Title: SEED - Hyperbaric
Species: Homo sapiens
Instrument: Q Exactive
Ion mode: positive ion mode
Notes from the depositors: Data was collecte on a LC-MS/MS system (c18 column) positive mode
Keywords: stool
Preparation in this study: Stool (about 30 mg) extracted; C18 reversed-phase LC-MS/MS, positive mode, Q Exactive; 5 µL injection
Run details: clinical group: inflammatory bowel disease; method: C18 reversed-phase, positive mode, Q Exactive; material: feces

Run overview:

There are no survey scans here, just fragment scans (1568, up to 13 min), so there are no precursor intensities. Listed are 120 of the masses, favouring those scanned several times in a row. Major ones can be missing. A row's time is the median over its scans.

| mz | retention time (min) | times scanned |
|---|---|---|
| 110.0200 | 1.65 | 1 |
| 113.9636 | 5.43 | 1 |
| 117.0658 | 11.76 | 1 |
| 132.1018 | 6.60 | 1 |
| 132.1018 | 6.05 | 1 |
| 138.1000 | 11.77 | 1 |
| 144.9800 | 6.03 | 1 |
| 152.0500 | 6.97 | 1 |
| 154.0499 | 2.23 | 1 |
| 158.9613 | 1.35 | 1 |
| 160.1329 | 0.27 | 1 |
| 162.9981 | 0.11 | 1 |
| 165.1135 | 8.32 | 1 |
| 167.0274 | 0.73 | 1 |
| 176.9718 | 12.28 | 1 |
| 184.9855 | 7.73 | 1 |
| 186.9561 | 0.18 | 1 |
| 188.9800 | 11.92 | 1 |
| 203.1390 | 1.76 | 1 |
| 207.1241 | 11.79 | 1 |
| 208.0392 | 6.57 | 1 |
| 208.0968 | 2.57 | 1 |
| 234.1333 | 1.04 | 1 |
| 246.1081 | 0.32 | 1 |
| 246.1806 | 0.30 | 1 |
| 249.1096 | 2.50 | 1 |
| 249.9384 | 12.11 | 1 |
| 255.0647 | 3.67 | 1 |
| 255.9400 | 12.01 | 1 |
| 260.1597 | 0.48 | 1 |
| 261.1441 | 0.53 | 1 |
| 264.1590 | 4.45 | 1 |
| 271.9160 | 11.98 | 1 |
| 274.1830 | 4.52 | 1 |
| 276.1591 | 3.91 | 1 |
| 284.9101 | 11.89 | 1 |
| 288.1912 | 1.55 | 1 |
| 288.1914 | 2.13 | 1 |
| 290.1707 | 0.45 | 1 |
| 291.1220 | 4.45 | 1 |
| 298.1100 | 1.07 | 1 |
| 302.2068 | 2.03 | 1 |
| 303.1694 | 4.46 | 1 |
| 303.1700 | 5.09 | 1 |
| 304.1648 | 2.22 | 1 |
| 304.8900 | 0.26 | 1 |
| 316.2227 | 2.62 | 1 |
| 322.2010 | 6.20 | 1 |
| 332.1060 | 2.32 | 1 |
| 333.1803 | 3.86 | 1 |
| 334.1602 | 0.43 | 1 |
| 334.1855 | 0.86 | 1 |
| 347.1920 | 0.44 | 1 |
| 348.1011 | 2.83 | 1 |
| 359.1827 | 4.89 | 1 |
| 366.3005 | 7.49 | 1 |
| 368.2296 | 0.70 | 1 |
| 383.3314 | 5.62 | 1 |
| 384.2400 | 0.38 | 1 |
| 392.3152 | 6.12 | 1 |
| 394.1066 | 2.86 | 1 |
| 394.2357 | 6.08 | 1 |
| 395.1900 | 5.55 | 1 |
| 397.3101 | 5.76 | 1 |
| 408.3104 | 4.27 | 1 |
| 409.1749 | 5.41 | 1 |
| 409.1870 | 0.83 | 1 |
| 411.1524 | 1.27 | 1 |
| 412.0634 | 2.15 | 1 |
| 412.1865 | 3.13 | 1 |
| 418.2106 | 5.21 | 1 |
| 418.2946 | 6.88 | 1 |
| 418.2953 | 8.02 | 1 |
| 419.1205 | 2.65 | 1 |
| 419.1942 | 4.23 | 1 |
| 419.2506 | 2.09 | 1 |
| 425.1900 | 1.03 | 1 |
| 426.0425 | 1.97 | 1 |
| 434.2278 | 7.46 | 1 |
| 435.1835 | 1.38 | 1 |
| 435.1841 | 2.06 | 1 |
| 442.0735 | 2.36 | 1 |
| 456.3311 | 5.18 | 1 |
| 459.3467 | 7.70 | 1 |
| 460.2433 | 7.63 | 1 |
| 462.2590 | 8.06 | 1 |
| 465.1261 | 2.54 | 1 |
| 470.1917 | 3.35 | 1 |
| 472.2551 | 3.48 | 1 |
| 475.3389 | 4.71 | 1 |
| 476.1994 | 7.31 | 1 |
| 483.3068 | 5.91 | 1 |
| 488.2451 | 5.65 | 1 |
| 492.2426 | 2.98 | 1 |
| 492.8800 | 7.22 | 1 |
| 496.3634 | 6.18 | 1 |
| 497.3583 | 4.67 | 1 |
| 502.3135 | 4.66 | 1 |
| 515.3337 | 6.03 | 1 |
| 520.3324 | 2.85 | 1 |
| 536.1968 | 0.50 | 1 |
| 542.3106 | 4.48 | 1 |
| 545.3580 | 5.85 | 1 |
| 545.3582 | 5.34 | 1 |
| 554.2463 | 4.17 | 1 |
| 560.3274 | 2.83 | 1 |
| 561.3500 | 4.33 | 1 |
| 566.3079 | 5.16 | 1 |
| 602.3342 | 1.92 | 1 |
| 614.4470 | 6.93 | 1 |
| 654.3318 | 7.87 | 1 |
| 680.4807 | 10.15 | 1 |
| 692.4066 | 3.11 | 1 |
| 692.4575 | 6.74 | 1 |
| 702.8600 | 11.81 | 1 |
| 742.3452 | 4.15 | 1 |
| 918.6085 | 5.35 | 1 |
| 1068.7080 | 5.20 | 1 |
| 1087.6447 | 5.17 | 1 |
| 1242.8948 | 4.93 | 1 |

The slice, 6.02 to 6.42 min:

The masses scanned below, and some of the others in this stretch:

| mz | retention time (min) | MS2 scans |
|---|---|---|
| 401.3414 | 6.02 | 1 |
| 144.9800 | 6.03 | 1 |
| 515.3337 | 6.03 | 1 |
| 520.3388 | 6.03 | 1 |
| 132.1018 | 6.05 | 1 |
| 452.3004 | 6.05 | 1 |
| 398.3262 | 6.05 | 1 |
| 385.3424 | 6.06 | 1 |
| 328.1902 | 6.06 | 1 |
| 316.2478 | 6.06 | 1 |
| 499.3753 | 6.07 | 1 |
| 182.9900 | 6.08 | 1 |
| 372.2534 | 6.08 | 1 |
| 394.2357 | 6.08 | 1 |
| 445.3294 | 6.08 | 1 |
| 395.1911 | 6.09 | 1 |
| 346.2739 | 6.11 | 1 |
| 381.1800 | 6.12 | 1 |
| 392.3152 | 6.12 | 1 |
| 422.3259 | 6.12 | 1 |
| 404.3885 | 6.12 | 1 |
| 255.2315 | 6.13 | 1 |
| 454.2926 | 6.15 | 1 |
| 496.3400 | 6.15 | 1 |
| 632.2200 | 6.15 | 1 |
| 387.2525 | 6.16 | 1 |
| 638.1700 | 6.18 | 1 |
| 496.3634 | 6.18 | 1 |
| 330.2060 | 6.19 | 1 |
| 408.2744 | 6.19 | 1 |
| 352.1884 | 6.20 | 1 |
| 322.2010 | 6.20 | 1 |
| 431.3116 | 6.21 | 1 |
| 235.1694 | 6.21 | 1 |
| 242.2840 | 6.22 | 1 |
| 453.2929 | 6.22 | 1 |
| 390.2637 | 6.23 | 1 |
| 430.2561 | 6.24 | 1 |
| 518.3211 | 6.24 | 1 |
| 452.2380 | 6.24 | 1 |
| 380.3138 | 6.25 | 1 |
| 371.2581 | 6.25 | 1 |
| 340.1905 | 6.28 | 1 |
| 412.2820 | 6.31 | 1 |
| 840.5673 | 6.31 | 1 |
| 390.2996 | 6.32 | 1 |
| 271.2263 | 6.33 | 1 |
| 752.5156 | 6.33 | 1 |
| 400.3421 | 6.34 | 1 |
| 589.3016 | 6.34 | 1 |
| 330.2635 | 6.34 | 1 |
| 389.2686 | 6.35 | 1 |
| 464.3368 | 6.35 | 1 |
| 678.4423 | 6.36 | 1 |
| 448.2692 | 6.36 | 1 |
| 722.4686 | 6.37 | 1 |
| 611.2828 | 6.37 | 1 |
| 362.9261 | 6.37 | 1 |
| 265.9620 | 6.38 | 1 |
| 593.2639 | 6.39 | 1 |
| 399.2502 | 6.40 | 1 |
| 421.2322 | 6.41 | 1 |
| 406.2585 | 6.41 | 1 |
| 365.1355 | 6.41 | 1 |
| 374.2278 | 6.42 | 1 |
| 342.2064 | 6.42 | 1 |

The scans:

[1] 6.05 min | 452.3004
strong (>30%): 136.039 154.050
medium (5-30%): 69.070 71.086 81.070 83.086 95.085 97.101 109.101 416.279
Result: Likely formula C25H41NO6 ([M+H]+, ion C25H42NO6+). Class: Benzene and substituted derivatives.
Annotated peaks:
  69.070 C5H9+
  71.086 C5H11+
  81.070 C6H9+
  83.086 C6H11+
  95.085 C7H11+
  97.101 C7H13+
  109.101 C8H13+
  136.039 C7H6NO2+
  154.050 C7H8NO3+
  416.279 C25H38NO4+ (2 H2O lost)
Candidates for C25H41NO6 [M+H]+, with the chance of each:
  CCCCCCCCC(O)C(O)CCCCCCCC(=O)Nc1ccc(O)c(C(=O)O)c1 (in silico), p=0.17
  none of these, p=0.83

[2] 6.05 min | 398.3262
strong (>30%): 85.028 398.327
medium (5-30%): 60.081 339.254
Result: Composition C23H44NO4+; not identified further. Class: Fatty Acyls.
Annotated peaks:
  60.081 C3H10N+
  85.028 C4H5O2+
  339.254 C20H35O4+ (C3H9N lost)
  398.327 C23H44NO4+ (precursor)

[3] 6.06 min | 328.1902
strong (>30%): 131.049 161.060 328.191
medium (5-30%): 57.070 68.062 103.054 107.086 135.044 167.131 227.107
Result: Composition C20H26NO3+; not identified further. Class: Benzodioxoles.
Annotated peaks:
  57.070 C4H9+
  103.054 C8H7+
  107.086 C8H11+
  131.049 C9H7O+
  135.044 C8H7O2+
  161.060 C10H9O2+
  227.107 C15H15O2+
  328.191 C20H26NO3+ (precursor)

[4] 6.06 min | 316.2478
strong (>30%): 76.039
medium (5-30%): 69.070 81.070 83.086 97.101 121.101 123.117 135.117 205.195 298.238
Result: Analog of 3-hydroxytetradecanoyl glycine (CCCCCCCCCCCC(O)CC(=O)NCC(=O)O); mass difference +14.0157, +CH2. Likely C17H33NO4, observed as [M+H]+. Suggests one more CH2 (methylated form or homolog). The formula is firmer than the structure.
Annotated peaks:
  69.070 C5H9+
  76.039 C2H6NO2+
  81.070 C6H9+
  83.086 C6H11+
  97.101 C7H13+
  121.101 C9H13+
  123.117 C9H15+
  135.117 C10H15+
  205.195 C15H25+
  298.238 C17H32NO3+ (H2O lost)

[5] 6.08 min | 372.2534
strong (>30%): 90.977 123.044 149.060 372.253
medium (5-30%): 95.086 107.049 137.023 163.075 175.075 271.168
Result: Likely formula C23H33NO3 ([M+H]+, ion C23H34NO3+). Class: Phenols.
Annotated peaks:
  95.086 C7H11+
  107.049 C7H7O+
  123.044 C7H7O2+
  137.023 C7H5O3+
  149.060 C9H9O2+
  163.075 C10H11O2+
  175.075 C11H11O2+
  372.253 C23H34NO3+ (precursor)
Candidates for C23H33NO3 [M+H]+, with the chance of each:
  CC(C)CNC(=O)C=CC=CCCCCCCC=Cc1ccc(O)c(O)c1 (in silico), p=0.18
  CC(C)CNC(=O)C=CCCCCCCCC=Cc1ccc2c(c1)OCO2, p=0.03
  none of these, p=0.79

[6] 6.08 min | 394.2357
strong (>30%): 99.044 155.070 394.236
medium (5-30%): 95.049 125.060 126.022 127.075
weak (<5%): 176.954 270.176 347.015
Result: Elutes with scan 5, and together they fit one molecule, C23H33NO3, as [M+H]+ there and [M+Na]+ here. That would make the ion C23H33NNaO3+.
Annotated peaks:
  95.049 C6H7O+
  99.044 C5H7O2+
  125.060 C7H9O2+
  127.075 C7H11O2+
  155.070 C8H11O3+
  394.236 C23H33NNaO3+ (precursor)

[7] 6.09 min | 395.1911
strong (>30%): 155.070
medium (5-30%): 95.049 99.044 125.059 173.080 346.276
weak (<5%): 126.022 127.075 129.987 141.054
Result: Likely formula C17H30O10 ([M+H]+, ion C17H31O10+).
Annotated peaks:
  95.049 C6H7O+
  99.044 C5H7O2+
  125.059 C7H9O2+
  127.075 C7H11O2+
  141.054 C7H9O3+
  155.070 C8H11O3+
  173.080 C8H13O4+
Candidates for C17H30O10 [M+H]+, with the chance of each:
  COCC1OC(OC2C3COC(O3)C(OC)C2OC)C(OC)C(OC)C1O (in silico), p=0.10
  COCC1OC(OC2C3COC(O3)C(O)C2OC)C(OC)C(OC)C1OC (in silico), p=0.03
  COCC1OC(OC2C=C(OC)C(O)OC2CO)C(OC)C(OC)C1OC, p=0.03
  COCC1OC(OC2C3COC(O3)C(OC)C2OC)C(O)C(OC)C1OC (in silico), p=0.03
  none of these, p=0.81

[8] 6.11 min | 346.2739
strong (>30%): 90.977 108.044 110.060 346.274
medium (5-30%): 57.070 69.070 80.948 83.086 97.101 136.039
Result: Likely formula C22H35NO2 ([M+H]+, ion C22H36NO2+).
Annotated peaks:
  57.070 C4H9+
  69.070 C5H9+
  83.086 C6H11+
  97.101 C7H13+
  108.044 C6H6NO+
  110.060 C6H8NO+
  136.039 C7H6NO2+
  346.274 C22H36NO2+ (precursor)

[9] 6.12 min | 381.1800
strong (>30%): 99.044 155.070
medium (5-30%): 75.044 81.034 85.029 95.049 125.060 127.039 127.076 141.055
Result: By mass alone: 155.070 C8H11O3+, 141.055 C7H9O3+, 127.076 C7H11O2+, 127.039 C6H7O3+, 125.060 C7H9O2+, 99.044 C5H7O2+, 95.049 C6H7O+, 85.029 C4H5O2+, 81.034 C5H5O+, 75.044 C3H7O2+. Candidate ion formulas, none certain: C14H29N4O6S+, score 0.10.

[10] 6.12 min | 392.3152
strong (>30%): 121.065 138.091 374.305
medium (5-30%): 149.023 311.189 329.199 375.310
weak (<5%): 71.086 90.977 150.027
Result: Likely formula C24H41NO3 ([M+H]+, ion C24H42NO3+). Class: Phenols.
Annotated peaks:
  71.086 C5H11+
  121.065 C8H9O+
  138.091 C8H12NO+
  149.023 C8H5O3+
  374.305 C24H40NO2+ (H2O lost)

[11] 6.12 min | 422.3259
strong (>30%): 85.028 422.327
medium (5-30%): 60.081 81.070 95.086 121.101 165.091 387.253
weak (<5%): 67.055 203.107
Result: Composition C25H44NO4+; not identified further.
Annotated peaks:
  60.081 C3H10N+
  67.055 C5H7+
  81.070 C6H9+
  85.028 C4H5O2+
  95.086 C7H11+
  121.101 C9H13+
  165.091 C10H13O2+
  422.327 C25H44NO4+ (precursor)

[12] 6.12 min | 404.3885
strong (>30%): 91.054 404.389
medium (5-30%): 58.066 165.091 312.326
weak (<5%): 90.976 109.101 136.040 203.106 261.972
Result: Likely formula C27H50NO ([M]+, ion C27H50NO+). Class: Benzene and substituted derivatives.
Annotated peaks:
  58.066 C3H8N+
  91.054 C7H7+
  109.101 C8H13+
  312.326 C20H42NO+ (C7H8 lost)
  404.389 C27H50NO+ (precursor)
Candidates for C27H50NO [M]+, with the chance of each:
  C[N+](C)(CCCCCCCCCCCCCCCCCCO)Cc1ccccc1 (in silico), p=0.22
  none of these, p=0.78

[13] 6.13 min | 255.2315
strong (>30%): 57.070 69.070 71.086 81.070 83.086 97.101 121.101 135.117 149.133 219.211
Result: Composition C16H31O2+; not identified further. Class: Fatty Acyls.
Annotated peaks:
  57.070 C4H9+
  69.070 C5H9+
  71.086 C5H11+
  81.070 C6H9+
  83.086 C6H11+
  97.101 C7H13+
  121.101 C9H13+
  135.117 C10H15+
  219.211 C16H27+ (2 H2O lost)

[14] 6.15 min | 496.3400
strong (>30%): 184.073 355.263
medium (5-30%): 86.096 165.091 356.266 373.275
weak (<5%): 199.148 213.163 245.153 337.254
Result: [M+H]+ of LPC 16:0, C24H50NO7P (rule-based lipid annotation). Branching and the place of the chain on the backbone are not determined.
Annotated peaks:
  86.096 C5H12N+
  165.091 C10H13O2+
  184.073 C5H15NO4P+
  213.163 C16H21+

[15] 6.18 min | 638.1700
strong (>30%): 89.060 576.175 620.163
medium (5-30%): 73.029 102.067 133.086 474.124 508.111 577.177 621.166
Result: By mass alone: 89.060 C4H9O2+, 73.029 C3H5O2+.

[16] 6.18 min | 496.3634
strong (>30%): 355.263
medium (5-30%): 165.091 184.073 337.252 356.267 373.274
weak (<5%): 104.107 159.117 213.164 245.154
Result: Best ion formula, uncertain: C28H50NO6+. Some main peaks are unassigned, so the spectrum may be mixed.

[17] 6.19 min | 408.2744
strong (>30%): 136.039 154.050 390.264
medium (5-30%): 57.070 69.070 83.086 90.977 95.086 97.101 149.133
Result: Composition C23H38NO5+; not identified further. Class: Benzene and substituted derivatives.
Annotated peaks:
  57.070 C4H9+
  69.070 C5H9+
  83.086 C6H11+
  95.086 C7H11+
  97.101 C7H13+
  136.039 C7H6NO2+
  149.133 C11H17+
  154.050 C7H8NO3+
  390.264 C23H36NO4+ (H2O lost)

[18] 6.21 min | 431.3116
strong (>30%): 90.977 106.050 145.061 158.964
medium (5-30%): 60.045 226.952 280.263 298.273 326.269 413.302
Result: Likely formula C22H42N2O6 ([M+H]+, ion C22H43N2O6+). Class: Carboxylic acids and derivatives.
Annotated peaks:
  60.045 C2H6NO+
  106.050 C3H8NO3+
  145.061 C5H9N2O3+
  280.263 C18H34NO+
  298.273 C18H36NO2+
  326.269 C19H36NO3+
  413.302 C22H41N2O5+ (H2O lost)

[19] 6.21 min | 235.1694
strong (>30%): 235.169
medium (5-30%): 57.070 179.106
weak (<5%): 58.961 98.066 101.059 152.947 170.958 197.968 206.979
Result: [M+H]+ of C15H22O2, probably 3,5-Ditert-butyl-4-hydroxybenzaldehyde, CC(C)(C)c1cc(C=O)cc(C(C)(C)C)c1O. A better scan would help confirm this.
Annotated peaks:
  57.070 C4H9+ from *C(C)(C)C
  101.059 C5H9O2+
  179.106 C11H15O2+ from *c1cc(C=O)cc(C(C)(C)C)c1O
  235.169 C15H23O2+ (precursor)
Candidates for C15H22O2 [M+H]+, with the chance of each:
  3,5-Ditert-butyl-4-hydroxybenzaldehyde, CC(C)(C)c1cc(C=O)cc(C(C)(C)C)c1O, p=0.82
  3,5-Di-tert-butylsalicylaldehyde, CC(C)(C)c1cc(C=O)c(O)c(C(C)(C)C)c1, p=0.06
  none of these, p=0.12

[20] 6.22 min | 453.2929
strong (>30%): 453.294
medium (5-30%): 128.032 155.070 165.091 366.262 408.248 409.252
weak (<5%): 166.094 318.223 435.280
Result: Elutes with scan 18, and together they fit one molecule, C22H42N2O6, as [M+H]+ there and [M+Na]+ here. That would make the ion C22H42N2NaO6+.
Annotated peaks:
  128.032 C3H7NNaO3+
  155.070 C8H11O3+
  165.091 C10H13O2+
  366.262 C19H37NNaO4+ (C3H5NO2 lost)
  453.294 C22H42N2NaO6+ (precursor)

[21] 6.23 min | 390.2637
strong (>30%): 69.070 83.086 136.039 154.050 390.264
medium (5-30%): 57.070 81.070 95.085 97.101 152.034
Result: Composition C23H36NO4+; not identified further. Class: Benzene and substituted derivatives.
Annotated peaks:
  57.070 C4H9+
  69.070 C5H9+
  81.070 C6H9+
  83.086 C6H11+
  95.085 C7H11+
  97.101 C7H13+
  136.039 C7H6NO2+
  152.034 C7H6NO3+
  154.050 C7H8NO3+
  390.264 C23H36NO4+ (precursor)

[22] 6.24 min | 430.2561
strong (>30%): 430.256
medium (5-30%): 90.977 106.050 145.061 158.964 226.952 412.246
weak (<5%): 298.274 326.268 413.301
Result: Composition C23H37NNaO5+; not identified further. This ion alone may not settle the call.

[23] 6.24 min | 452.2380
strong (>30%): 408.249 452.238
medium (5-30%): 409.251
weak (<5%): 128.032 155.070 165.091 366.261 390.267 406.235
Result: Mass differences fit CO2 to 408.249. Candidate ion formulas, none certain: C18H40NNaO8P+, score 0.72; C22H34N3O7+, score 0.28. The first would be C18H40NO8P as [M+Na]+. Assuming C18H40NNaO8P+: assigned ions: 408.249 C17H40NNaO6P+, 165.091 C10H13O2+, 155.070 C8H11O3+, 128.032 C3H7NNaO3+.

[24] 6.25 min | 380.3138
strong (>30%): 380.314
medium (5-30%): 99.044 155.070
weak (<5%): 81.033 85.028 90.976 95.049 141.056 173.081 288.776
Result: By mass alone: 155.070 C8H11O3+, 99.044 C5H7O2+, 95.049 C6H7O+, 85.028 C4H5O2+, 81.033 C5H5O+.

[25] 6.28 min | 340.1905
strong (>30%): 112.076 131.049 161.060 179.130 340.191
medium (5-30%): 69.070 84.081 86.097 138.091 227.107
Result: Composition C21H26NO3+; not identified further. Class: Benzodioxoles.
Annotated peaks:
  69.070 C5H9+
  84.081 C5H10N+
  86.097 C5H12N+
  112.076 C6H10NO+
  131.049 C9H7O+
  138.091 C8H12NO+
  161.060 C10H9O2+
  179.130 C11H17NO+•
  227.107 C15H15O2+
  340.191 C21H26NO3+ (precursor)

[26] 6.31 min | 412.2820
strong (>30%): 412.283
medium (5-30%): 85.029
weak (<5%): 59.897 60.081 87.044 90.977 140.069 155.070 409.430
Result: Likely formula C24H39NO3 ([M+Na]+, ion C24H39NNaO3+). This ion alone may not settle the call.
Annotated peaks:
  60.081 C3H10N+
  85.029 C4H5O2+
  87.044 C4H7O2+
  140.069 C5H11NNaO2+
  155.070 C8H11O3+
  412.283 C24H39NNaO3+ (precursor)

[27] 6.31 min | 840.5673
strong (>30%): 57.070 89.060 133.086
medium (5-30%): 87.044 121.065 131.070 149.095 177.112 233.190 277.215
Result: [M+NH4]+ of C42H78O15, probably Triton X-100.14, CC(C)(C)CC(C)(C)c1ccc(OCCOCCOCCOCCOCCOCCOCCOCCOCCOCCOCCOCCOCCOCCO)cc1.
Annotated peaks:
  57.070 C4H9+ from *C(C)(C)C
  87.044 C4H7O2+
  89.060 C4H9O2+ from *CCOCCO
  121.065 C8H9O+
  131.070 C6H11O3+
  133.086 C6H13O3+ from *CCOCCOCCO
  149.095 C10H13O+
  177.112 C8H17O4+ from *CCOCCOCCOCCO
  233.190 C16H25O+ from *CCOc1ccc(C(C)(C)CC(C)(C)C)cc1
  277.215 C18H29O2+ from *CCOCCOc1ccc(C(C)(C)CC(C)(C)C)cc1
Candidates for C42H78O15 [M+NH4]+, with the chance of each:
  Triton X-100.14, CC(C)(C)CC(C)(C)c1ccc(OCCOCCOCCOCCOCCOCCOCCOCCOCCOCCOCCOCCOCCOCCO)cc1, p=0.75
  CCCCCCCCc1ccc(OCCOCCOCCOCCOCCOCCOCCOCCOCCOCCOCCOCCOCCOCCO)cc1, p=0.03
  none of these, p=0.22

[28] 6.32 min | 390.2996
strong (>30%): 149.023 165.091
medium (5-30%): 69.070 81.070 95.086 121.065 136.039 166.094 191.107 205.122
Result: Comes out with scan 26, and the two masses fit one molecule, C24H39NO3, as [M+Na]+ there and [M+H]+ here. That would make the ion C24H40NO3+.
Annotated peaks:
  69.070 C5H9+
  81.070 C6H9+
  95.086 C7H11+
  121.065 C8H9O+
  136.039 C7H6NO2+
  149.023 C8H5O3+
  165.091 C10H13O2+
  191.107 C12H15O2+
  205.122 C13H17O2+
Candidates for C24H39NO3 [M+H]+, with the chance of each:
  Cc1c(C)c2c(c(C)c1O)CCC(C)(CCCC(C)CCCC(C)C(N)=O)O2 (in silico), p=0.11
  none of these, p=0.89

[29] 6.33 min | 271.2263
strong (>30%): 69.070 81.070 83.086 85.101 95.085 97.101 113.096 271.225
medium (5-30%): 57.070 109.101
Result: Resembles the [M+H-H2O]+ spectrum of 9,10-Dihydroxystearic acid (CCCCCCCCC(O)C(O)CCCCCCCC(=O)O, m/z 299.2581); the precursor differs by -C2H4. Ion formula C16H31O3+. The scaffold is a hypothesis.
Annotated peaks:
  57.070 C4H9+
  69.070 C5H9+
  81.070 C6H9+
  83.086 C6H11+
  85.101 C6H13+
  95.085 C7H11+
  97.101 C7H13+
  109.101 C8H13+
  113.096 C7H13O+
  271.225 C16H31O3+ (precursor)

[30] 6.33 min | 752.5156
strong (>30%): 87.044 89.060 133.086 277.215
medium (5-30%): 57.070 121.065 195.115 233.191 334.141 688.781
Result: [M+NH4]+ of C38H70O13, probably CC(C)(C)CC(C)(C)c1ccc(OCCOCCOCCOCCOCCOCCOCCOCCOCCOCCOCCOCCO)cc1.
Annotated peaks:
  57.070 C4H9+ from *C(C)(C)C
  87.044 C4H7O2+
  89.060 C4H9O2+ from *CCOCCO
  121.065 C8H9O+
  133.086 C6H13O3+ from *CCOCCOCCO
  233.191 C16H25O+ from *CCOc1ccc(C(C)(C)CC(C)(C)C)cc1
  277.215 C18H29O2+ from *CCOCCOc1ccc(C(C)(C)CC(C)(C)C)cc1
Candidates for C38H70O13 [M+NH4]+, with the chance of each:
  CC(C)(C)CC(C)(C)c1ccc(OCCOCCOCCOCCOCCOCCOCCOCCOCCOCCOCCOCCO)cc1, p=0.74
  CCCCCCCCc1ccc(OCCOCCOCCOCCOCCOCCOCCOCCOCCOCCOCCOCCO)cc1, p=0.04
  none of these, p=0.22

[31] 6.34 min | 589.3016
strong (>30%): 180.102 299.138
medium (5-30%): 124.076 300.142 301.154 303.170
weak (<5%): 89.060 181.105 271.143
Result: Tentatively C=CC1=C(C)C(Cc2[nH]c(Cc3[nH]c(C=C4NC(=O)C(C)=C4CC)c(C)c3CCC(=O)O)c(CCC(=O)O)c2C)NC1=O or a related isomer (C33H40N4O6, [M+H]+). Class: Tetrapyrroles and derivatives.
Annotated peaks:
  124.076 C7H10NO+
  180.102 C10H14NO2+
  271.143 C16H19N2O2+
  299.138 C17H19N2O3+
  301.154 C17H21N2O3+
  303.170 C17H23N2O3+

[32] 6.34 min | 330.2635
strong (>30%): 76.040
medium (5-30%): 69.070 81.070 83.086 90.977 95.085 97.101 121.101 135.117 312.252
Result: [M+H]+ of 3-hydroxyhexadecanoyl glycine (C18H35NO4); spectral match. CCCCCCCCCCCCCC(O)CC(=O)NCC(=O)O The spectrum does not place double bonds or branches. Belongs to Organic acids and derivatives / Carboxylic acids and derivatives.
Annotated peaks:
  69.070 C5H9+
  76.040 C2H6NO2+
  81.070 C6H9+
  83.086 C6H11+
  95.085 C7H11+
  97.101 C7H13+
  121.101 C9H13+
  135.117 C10H15+
  312.252 C18H34NO3+ (H2O lost)

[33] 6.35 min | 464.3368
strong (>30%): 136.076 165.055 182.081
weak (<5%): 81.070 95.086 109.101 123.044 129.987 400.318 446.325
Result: Likely formula C27H45NO5 ([M+H]+, ion C27H46NO5+).
Annotated peaks:
  81.070 C6H9+
  95.086 C7H11+
  136.076 C8H10NO+
  165.055 C9H9O3+
  182.081 C9H12NO3+

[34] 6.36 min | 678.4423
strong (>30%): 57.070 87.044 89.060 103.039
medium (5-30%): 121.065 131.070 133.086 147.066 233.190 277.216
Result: Likely formula C34H60O12 ([M+NH4]+, ion C34H64NO12+).
Annotated peaks:
  57.070 C4H9+
  87.044 C4H7O2+
  89.060 C4H9O2+
  103.039 C4H7O3+
  121.065 C8H9O+
  131.070 C6H11O3+
  133.086 C6H13O3+
  147.066 C6H11O4+
  233.190 C16H25O+
  277.216 C18H29O2+
Candidates for C34H60O12 [M+NH4]+, with the chance of each:
  CC(C)(C)CC(C)(C)c1ccc(OCCOCCOCCOCCOCCOCCOCCOCCOCCOCC(=O)O)cc1 (in silico), p=0.13
  CCCCCCCCc1ccc(OCCOCCOCCOCCOCCOCCOCCOCCOCCOCC(=O)O)cc1, p=0.09
  none of these, p=0.78

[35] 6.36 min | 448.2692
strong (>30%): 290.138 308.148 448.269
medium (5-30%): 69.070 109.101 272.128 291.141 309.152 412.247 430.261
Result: Formula only (level 4): C25H37NO6, [M+H]+.
Annotated peaks:
  69.070 C5H9+
  109.101 C8H13+
  272.128 C16H18NO3+
  290.138 C16H20NO4+
  308.148 C16H22NO5+
  412.247 C25H34NO4+ (2 H2O lost)
  448.269 C25H38NO6+ (precursor)

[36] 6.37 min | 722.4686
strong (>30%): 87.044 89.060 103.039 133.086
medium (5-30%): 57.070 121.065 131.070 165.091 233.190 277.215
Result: Likely formula C36H64O13 ([M+NH4]+, ion C36H68NO13+).
Annotated peaks:
  57.070 C4H9+
  87.044 C4H7O2+
  89.060 C4H9O2+
  103.039 C4H7O3+
  121.065 C8H9O+
  131.070 C6H11O3+
  133.086 C6H13O3+
  165.091 C10H13O2+
  233.190 C16H25O+
Candidates for C36H64O13 [M+NH4]+, with the chance of each:
  CC(C)(C)CC(C)(C)c1ccc(OCCOCCOCCOCCOCCOCCOCCOCCOCCOCCOCC(=O)O)cc1, p=0.49
  CCCCCCCCc1ccc(OCCOCCOCCOCCOCCOCCOCCOCCOCCOCCOCC(=O)O)cc1, p=0.27
  none of these, p=0.24

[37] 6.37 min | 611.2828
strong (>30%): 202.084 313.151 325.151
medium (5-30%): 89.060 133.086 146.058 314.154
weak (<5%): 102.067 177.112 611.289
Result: Comes out with scan 31, and the two masses fit one molecule, C33H40N4O6, as [M+H]+ there and [M+Na]+ here. That would make the ion C33H40N4NaO6+.
Annotated peaks:
  146.058 C7H9NNaO+
  202.084 C10H13NNaO2+
  611.289 C33H40N4NaO6+ (precursor)

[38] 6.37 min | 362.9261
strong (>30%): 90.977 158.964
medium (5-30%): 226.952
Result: Likely salt cluster ion.

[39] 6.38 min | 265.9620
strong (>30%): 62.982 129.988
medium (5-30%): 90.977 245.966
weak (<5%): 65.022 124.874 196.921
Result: Likely inorganic or metal-containing ion.

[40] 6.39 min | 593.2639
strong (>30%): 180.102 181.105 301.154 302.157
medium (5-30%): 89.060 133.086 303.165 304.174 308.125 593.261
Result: Best ion formula, uncertain: C34H38N2NaO6+.
Annotated peaks:
  180.102 C10H14NO2+
  301.154 C17H21N2O3+
  302.157 C12H25NNaO6+
  304.174 C12H27NNaO6+
  308.125 C17H19NNaO3+
  593.261 C34H38N2NaO6+ (precursor)
Candidates, with the chance of each:
  Piperine, O=C(C=CC=Cc1ccc2c(c1)OCO2)N1CCCCC1 as [2M+Na]+, p=0.18
  Pipercyclobutanamide A(rel), O=C(C=CC1C(C=Cc2ccc3c(c2)OCO3)C(C(=O)N2CCCCC2)C1c1ccc2c(c1)OCO2)N1CCCCC1 as [M+Na]+, p=0.03
  none of these, p=0.79

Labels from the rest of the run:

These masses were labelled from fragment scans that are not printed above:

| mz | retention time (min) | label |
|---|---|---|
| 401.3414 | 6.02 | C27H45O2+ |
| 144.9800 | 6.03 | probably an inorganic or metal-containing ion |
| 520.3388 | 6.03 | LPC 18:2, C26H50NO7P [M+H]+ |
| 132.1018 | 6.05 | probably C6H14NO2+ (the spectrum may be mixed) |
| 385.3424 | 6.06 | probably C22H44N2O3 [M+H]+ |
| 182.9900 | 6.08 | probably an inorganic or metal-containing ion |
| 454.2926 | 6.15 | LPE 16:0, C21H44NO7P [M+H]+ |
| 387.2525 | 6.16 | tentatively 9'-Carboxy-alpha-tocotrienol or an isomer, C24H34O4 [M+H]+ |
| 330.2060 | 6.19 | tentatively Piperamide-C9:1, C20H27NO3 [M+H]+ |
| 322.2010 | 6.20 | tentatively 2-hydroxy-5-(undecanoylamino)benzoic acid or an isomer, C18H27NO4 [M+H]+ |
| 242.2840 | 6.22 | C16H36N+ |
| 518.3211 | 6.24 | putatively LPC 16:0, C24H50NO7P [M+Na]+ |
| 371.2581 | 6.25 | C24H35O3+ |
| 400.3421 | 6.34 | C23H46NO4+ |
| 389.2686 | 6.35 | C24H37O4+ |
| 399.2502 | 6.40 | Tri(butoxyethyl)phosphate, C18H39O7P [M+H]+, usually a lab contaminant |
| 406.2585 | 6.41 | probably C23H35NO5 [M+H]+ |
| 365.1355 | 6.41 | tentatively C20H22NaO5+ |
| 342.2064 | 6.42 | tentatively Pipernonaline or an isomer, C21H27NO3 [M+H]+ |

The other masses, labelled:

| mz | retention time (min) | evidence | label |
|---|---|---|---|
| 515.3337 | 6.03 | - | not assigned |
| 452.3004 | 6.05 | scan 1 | probably C25H41NO6 [M+H]+ |
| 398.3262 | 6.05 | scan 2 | C23H44NO4+ |
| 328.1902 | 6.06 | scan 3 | C20H26NO3+ |
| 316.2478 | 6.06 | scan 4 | probably C17H33NO4 [M+H]+ |
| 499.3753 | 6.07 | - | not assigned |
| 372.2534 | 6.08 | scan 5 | probably C23H33NO3 [M+H]+ |
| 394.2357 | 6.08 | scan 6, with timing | probably [M+Na]+ of the molecule that gives 372.2534 (C23H33NO3) |
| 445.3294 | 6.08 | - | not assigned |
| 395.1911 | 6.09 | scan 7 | probably C17H30O10 [M+H]+ |
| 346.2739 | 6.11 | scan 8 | probably C22H35NO2 [M+H]+ |
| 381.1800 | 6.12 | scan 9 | not assigned |
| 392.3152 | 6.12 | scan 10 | probably C24H41NO3 [M+H]+ |
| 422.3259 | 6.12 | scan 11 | C25H44NO4+ |
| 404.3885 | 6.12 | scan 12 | probably C27H50NO [M]+ |
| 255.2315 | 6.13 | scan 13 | C16H31O2+ |
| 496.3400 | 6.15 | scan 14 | LPC 16:0, C24H50NO7P [M+H]+ |
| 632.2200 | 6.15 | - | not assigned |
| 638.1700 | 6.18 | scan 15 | not assigned |
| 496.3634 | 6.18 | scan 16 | tentatively C28H50NO6+ (the spectrum may be mixed) |
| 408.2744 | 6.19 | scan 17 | C23H38NO5+ |
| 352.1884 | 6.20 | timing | probably [M+Na]+ of the molecule that gives 330.2060 (tentatively Piperamide-C9:1) |
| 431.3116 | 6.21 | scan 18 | probably C22H42N2O6 [M+H]+ |
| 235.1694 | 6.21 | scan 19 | likely 3,5-Ditert-butyl-4-hydroxybenzaldehyde, C15H22O2 [M+H]+, usually a lab contaminant |
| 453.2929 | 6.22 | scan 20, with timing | probably [M+Na]+ of the molecule that gives 431.3116 (C22H42N2O6) |
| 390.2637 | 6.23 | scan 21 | C23H36NO4+ |
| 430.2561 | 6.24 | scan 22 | probably C23H37NNaO5+ |
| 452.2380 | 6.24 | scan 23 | not assigned |
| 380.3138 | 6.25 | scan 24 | not assigned |
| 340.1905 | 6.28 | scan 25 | C21H26NO3+ |
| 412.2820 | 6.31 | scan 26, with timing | probably [M+Na]+ of the molecule that gives 390.2996 (C24H39NO3) |
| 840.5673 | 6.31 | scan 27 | likely Triton X-100.14, C42H78O15 [M+NH4]+, usually a lab contaminant |
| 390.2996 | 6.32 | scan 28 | probably C24H39NO3 [M+H]+ |
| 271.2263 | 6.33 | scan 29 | C16H31O3+ |
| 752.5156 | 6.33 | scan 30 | likely CC(C)(C)CC(C)(C)c1ccc(OCCOCCOCCOCCOCCOCCOCCOCCOCCOCCOCCOCCO)cc1, C38H70O13 [M+NH4]+, usually a lab contaminant |
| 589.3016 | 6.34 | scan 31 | tentatively C=CC1=C(C)C(Cc2[nH]c(Cc3[nH]c(C=C4NC(=O)C(C)=C4CC)c(C)c3CCC(=O)O)c(CCC(=O)O)c2C)NC1=O or an isomer, C33H40N4O6 [M+H]+ |
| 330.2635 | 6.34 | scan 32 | putatively 3-hydroxyhexadecanoyl glycine or an isomer, C18H35NO4 [M+H]+ |
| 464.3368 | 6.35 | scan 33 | probably C27H45NO5 [M+H]+ |
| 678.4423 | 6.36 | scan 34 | probably C34H60O12 [M+NH4]+ |
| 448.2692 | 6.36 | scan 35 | probably C25H37NO6 [M+H]+ |
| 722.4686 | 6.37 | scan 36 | probably C36H64O13 [M+NH4]+ |
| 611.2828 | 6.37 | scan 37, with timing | probably [M+Na]+ of the molecule that gives 589.3016 (C33H40N4O6) |
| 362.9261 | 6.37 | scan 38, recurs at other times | probably a salt cluster ion (perhaps background, or a peak's tail) |
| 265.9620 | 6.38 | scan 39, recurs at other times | probably an inorganic or metal-containing ion (perhaps background, or a peak's tail) |
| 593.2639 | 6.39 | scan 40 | tentatively C34H38N2NaO6+ |
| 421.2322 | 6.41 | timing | probably [M+Na]+ of the molecule that gives 399.2502 (Tri(butoxyethyl)phosphate), usually a lab contaminant |
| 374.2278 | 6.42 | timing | probably [M+2Na-H]+ of the molecule that gives 330.2635 (putatively 3-hydroxyhexadecanoyl glycine or an isomer) |

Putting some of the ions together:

- At 6.08 min, 2 masses probably come from one molecule, C23H33NO3: 372.2534 [M+H]+ and 394.2357 [M+Na]+.
- At 6.19 min, 2 masses probably come from one molecule, tentatively Piperamide-C9:1 (C20H27NO3): 330.2060 [M+H]+ and 352.1884 [M+Na]+.
- At 6.21 min, 2 masses probably come from one molecule, C22H42N2O6: 431.3116 [M+H]+ and 453.2929 [M+Na]+.
- At 6.32 min, 2 masses probably come from one molecule, C24H39NO3: 390.2996 [M+H]+ and 412.2820 [M+Na]+.
- At 6.34 min, 2 masses probably come from one molecule, tentatively C=CC1=C(C)C(Cc2[nH]c(Cc3[nH]c(C=C4NC(=O)C(C)=C4CC)c(C)c3CCC(=O)O)c(CCC(=O)O)c2C)NC1=O or an isomer (C33H40N4O6): 589.3016 [M+H]+ and 611.2828 [M+Na]+.
- At 6.34 min, 2 masses probably come from one molecule, putatively 3-hydroxyhexadecanoyl glycine or an isomer (C18H35NO4): 330.2635 [M+H]+ and 374.2278 [M+2Na-H]+.
- At 6.40 min, 2 masses probably come from one molecule, Tri(butoxyethyl)phosphate (C18H39O7P), usually a lab contaminant: 399.2502 [M+H]+ and 421.2322 [M+Na]+.